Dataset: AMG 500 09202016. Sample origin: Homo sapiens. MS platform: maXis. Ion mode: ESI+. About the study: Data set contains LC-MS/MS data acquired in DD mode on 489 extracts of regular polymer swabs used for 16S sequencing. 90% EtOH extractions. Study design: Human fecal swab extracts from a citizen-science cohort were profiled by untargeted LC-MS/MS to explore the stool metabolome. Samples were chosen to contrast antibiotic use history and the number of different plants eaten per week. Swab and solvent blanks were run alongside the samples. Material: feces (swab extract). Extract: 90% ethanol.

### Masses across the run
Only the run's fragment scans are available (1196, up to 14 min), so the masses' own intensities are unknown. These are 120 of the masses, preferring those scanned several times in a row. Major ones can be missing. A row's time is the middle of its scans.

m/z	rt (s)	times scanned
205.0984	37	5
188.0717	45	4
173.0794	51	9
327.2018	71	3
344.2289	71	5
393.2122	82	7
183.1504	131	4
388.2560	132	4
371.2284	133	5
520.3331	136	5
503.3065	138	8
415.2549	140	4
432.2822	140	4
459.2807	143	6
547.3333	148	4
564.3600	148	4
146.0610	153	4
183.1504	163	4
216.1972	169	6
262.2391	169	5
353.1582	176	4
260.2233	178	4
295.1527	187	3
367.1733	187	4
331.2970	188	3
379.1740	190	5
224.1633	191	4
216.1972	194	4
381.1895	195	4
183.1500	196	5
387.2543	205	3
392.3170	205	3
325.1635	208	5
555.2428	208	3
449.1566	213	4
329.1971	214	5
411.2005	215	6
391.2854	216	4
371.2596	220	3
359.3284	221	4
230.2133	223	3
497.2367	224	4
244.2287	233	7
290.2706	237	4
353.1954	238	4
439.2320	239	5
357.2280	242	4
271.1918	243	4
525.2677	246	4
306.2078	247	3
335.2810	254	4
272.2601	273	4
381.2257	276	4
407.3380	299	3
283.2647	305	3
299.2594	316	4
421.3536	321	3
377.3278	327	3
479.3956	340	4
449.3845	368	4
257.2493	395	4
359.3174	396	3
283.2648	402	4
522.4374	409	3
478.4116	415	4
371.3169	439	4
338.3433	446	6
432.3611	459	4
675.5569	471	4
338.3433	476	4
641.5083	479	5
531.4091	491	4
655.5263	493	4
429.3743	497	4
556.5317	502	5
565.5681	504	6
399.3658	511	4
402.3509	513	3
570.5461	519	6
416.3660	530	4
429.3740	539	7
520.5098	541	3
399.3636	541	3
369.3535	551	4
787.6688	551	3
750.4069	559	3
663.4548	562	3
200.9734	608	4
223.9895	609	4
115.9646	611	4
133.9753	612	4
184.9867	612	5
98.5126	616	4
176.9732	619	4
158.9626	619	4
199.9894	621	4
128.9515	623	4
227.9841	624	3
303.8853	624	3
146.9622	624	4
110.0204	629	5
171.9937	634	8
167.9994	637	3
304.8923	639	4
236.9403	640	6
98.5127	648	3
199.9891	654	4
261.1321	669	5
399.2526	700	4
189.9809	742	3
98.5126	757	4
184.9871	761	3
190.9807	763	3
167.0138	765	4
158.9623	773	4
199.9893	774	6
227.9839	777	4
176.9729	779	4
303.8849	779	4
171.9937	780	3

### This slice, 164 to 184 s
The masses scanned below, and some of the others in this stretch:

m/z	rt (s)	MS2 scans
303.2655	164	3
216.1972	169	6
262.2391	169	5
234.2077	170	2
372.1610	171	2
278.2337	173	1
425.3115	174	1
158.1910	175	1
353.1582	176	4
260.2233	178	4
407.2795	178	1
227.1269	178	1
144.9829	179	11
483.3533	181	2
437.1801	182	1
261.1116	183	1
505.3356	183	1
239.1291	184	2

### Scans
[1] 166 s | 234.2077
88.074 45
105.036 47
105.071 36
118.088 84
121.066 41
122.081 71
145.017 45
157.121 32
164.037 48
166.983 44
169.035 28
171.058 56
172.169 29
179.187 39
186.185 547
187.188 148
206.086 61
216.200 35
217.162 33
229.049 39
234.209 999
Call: Tentative composition C12H28NO3+. This scan alone may not settle the call.
Peak formulas, by exact mass:
- 88.074 C4H10NO+
- 105.071 C8H9+
- 118.088 C5H12NO2+
- 122.081 C4H12NO3+
- 157.121 C9H17O2+
- 172.169 C10H22NO+ loss of C2H6O2
- 186.185 C11H24NO+ loss of CH4O2
- 234.209 C12H28NO3+ (precursor)

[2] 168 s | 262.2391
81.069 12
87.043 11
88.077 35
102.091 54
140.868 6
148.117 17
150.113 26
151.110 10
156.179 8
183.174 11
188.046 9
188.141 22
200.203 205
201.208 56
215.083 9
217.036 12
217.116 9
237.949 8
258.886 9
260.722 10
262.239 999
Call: Likely 2-[2-(2-hydroxyethoxy)ethyl-octylamino]ethanol, CCCCCCCCN(CCO)CCOCCO (C14H31NO3, [M+H]+).
Candidates for C14H31NO3 [M+H]+, with the chance of each:
- 2-[2-(2-hydroxyethoxy)ethyl-octylamino]ethanol, CCCCCCCCN(CCO)CCOCCO, p=71%
- none of these, p=29%
Peak formulas, by exact mass:
- 81.069 C6H9+
- 87.043 C4H7O2+
- 88.077 C4H10NO+
- 102.091 C5H12NO+
- 150.113 C6H16NO3+ from *N(CCO)CCOCCO
- 183.174 C12H23O+
- 200.203 C12H26NO+ from *CCN(CCO)CCCCCCCC
- 262.239 C14H32NO3+ (precursor)

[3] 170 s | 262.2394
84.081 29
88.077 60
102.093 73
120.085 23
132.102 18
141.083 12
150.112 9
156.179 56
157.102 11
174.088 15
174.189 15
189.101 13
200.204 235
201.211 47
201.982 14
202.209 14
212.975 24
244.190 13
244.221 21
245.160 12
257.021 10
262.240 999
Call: C14H32NO3+; most likely C14H31NO3 as [M+H]+. No structure assigned. This scan alone may not settle the call.
Peak formulas, by exact mass:
- 84.081 C5H10N+
- 88.077 C4H10NO+
- 102.093 C5H12NO+
- 132.102 C6H14NO2+
- 200.204 C12H26NO+ loss of C2H6O2
- 262.240 C14H32NO3+ (precursor)

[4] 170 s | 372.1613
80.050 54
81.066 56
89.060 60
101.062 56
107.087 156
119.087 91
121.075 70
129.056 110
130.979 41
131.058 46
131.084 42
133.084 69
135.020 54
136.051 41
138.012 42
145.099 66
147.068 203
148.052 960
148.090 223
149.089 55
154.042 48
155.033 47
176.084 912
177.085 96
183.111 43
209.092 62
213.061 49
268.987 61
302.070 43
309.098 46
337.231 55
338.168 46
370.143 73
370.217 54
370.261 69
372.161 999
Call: [M+H]+ of C19H22ClN5O; best candidate, uncertain: Trazodone, O=c1n(CCCN2CCN(c3cccc(Cl)c3)CC2)nc2ccccn12.
Candidates for C19H22ClN5O [M+H]+, with the chance of each:
- Trazodone, O=c1n(CCCN2CCN(c3cccc(Cl)c3)CC2)nc2ccccn12, p=58%
- O=c1n(CCCN2CCN(c3ccc(Cl)cc3)CC2)nc2ccccn12, p=5%
- none of these, p=37%
Peak formulas, by exact mass:
- 80.050 C5H6N+
- 107.087 C8H11+
- 119.087 C9H11+
- 121.075 C7H9N2+
- 138.012 C7H5ClN+
- 148.090 C7H15ClN+
- 154.042 C8H9ClN+
- 372.161 C19H23ClN5O+ (precursor)

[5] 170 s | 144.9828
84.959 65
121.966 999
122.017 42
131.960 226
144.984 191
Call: Tentative composition C5H2N2NaS+. This scan alone may not settle the call. Some main peaks are unassigned, so the spectrum may be mixed.

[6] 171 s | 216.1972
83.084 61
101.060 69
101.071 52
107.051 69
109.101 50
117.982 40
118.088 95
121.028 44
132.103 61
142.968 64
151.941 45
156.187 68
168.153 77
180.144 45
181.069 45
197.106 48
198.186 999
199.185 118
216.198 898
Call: Tentative composition C12H26NO2+.
Peak formulas, by exact mass:
- 83.084 C6H11+
- 101.060 C5H9O2+
- 109.101 C8H13+
- 118.088 C5H12NO2+ loss of C7H14
- 132.103 C6H14NO2+ loss of C6H12
- 198.186 C12H24NO+ loss of H2O
- 216.198 C12H26NO2+ (precursor)

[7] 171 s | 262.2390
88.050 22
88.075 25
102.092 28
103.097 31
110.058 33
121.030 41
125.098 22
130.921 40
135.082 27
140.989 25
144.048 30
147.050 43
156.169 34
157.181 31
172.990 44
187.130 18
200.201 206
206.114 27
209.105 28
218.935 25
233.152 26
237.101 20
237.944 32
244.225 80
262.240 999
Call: Tentative composition C14H32NO3+. This scan alone may not settle the call.

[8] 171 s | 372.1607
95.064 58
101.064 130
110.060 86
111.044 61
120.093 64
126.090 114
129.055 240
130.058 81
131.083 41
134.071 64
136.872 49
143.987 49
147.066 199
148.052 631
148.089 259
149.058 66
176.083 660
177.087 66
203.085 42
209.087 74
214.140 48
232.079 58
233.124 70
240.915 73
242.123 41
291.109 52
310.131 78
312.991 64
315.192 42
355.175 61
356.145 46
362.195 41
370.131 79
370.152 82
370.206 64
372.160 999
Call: [M+H]+ of C19H22ClN5O; best candidate, uncertain: Trazodone, O=c1n(CCCN2CCN(c3cccc(Cl)c3)CC2)nc2ccccn12. Class: Diazinanes.
Candidates for C19H22ClN5O [M+H]+, with the chance of each:
- Trazodone, O=c1n(CCCN2CCN(c3cccc(Cl)c3)CC2)nc2ccccn12, p=58%
- O=c1n(CCCN2CCN(c3ccc(Cl)cc3)CC2)nc2ccccn12, p=3%
- none of these, p=39%
Peak formulas, by exact mass:
- 110.060 C6H8NO+
- 134.071 C7H8N3+
- 147.066 C7H7N4+
- 203.085 C16H11+
- 372.160 C19H23ClN5O+ (precursor)

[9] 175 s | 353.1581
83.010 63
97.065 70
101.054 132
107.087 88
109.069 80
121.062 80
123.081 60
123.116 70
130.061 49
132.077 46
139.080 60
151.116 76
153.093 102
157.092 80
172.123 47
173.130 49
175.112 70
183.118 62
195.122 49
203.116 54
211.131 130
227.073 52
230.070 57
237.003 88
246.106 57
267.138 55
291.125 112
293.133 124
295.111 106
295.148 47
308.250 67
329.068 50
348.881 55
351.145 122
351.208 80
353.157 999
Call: Tentative composition C16H26NaO7+. This scan alone may not settle the call.

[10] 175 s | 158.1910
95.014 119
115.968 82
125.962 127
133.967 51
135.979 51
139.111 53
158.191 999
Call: Tentative composition C10H24N+.

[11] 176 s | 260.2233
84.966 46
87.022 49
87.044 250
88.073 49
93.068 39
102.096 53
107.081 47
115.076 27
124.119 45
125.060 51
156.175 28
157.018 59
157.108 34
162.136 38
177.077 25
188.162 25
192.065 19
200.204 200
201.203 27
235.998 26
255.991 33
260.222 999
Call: Tentative composition C14H30NO3+. This scan alone may not settle the call.
Candidates for C14H29NO3 [M+H]+, with the chance of each:
- CCCCCCCCCCN(CCO)CC(=O)O (in silico), p=10%
- none of these, p=90%
Peak formulas, by exact mass:
- 87.044 C4H7O2+
- 115.076 C6H11O2+
- 125.060 C7H9O2+
- 156.175 C10H22N+
- 200.204 C12H26NO+ loss of C2H4O2
- 260.222 C14H30NO3+ (precursor)

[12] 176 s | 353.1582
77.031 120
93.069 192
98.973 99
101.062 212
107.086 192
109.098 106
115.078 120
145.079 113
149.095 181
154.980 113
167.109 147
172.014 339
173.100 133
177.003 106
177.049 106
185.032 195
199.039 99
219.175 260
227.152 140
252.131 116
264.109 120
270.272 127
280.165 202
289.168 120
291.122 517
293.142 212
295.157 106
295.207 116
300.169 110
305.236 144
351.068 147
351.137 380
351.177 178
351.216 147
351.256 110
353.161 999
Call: Tentative composition C16H26NaO7+. This scan alone may not settle the call.

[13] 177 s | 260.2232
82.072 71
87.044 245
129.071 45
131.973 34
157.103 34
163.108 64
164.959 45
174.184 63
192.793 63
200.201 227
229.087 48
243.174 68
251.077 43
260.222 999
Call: Ion formula C14H30NO3+; adduct and structure open. This scan alone may not settle the call.
Candidates for C14H29NO3 [M+H]+, with the chance of each:
- CCCCCCCCCCN(CCO)CC(=O)O (in silico), p=10%
- none of these, p=90%
Peak formulas, by exact mass:
- 87.044 C4H7O2+
- 174.184 C10H24NO+ loss of C4H6O2
- 200.201 C12H26NO+ loss of C2H4O2
- 260.222 C14H30NO3+ (precursor)

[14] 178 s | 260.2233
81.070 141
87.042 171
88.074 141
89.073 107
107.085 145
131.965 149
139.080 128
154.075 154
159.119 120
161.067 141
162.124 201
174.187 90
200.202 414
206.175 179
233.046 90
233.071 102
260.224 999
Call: Tentative composition C14H30NO3+. This scan alone may not settle the call.

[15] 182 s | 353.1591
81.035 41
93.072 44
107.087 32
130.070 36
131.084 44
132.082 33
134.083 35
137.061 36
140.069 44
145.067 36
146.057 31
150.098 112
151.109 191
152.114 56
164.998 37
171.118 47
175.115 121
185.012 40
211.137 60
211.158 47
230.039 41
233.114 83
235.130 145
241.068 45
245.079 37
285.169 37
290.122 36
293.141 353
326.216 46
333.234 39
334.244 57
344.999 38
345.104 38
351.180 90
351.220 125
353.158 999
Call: Tentative composition C18H25O7+. This scan alone may not settle the call.

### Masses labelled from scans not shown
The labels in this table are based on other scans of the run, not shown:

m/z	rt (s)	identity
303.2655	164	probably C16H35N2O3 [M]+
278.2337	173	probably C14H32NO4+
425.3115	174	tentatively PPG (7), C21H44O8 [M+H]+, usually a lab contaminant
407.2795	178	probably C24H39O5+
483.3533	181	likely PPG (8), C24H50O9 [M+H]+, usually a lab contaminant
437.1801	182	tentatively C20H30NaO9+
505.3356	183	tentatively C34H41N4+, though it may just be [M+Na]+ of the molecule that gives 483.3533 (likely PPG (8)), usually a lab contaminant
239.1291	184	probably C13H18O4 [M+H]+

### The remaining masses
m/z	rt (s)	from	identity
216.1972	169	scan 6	tentatively C12H26NO2+
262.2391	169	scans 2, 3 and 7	likely 2-[2-(2-hydroxyethoxy)ethyl-octylamino]ethanol, C14H31NO3 [M+H]+, usually a lab contaminant
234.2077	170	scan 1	tentatively C12H28NO3+
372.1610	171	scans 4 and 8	tentatively Trazodone, C19H22ClN5O [M+H]+
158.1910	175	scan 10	tentatively C10H24N+
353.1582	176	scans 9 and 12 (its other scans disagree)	tentatively C16H26NaO7+
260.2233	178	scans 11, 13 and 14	tentatively C14H30NO3+
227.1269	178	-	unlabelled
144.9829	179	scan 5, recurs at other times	tentatively C5H2N2NaS+ (the spectrum may be mixed) (perhaps background, or a peak's tail)
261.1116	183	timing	probably [M+Na]+ of the molecule that gives 239.1291 (C13H18O4)

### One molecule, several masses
- At 184 s, 2 masses probably come from one molecule, C13H18O4: 239.1291 [M+H]+ and 261.1116 [M+Na]+.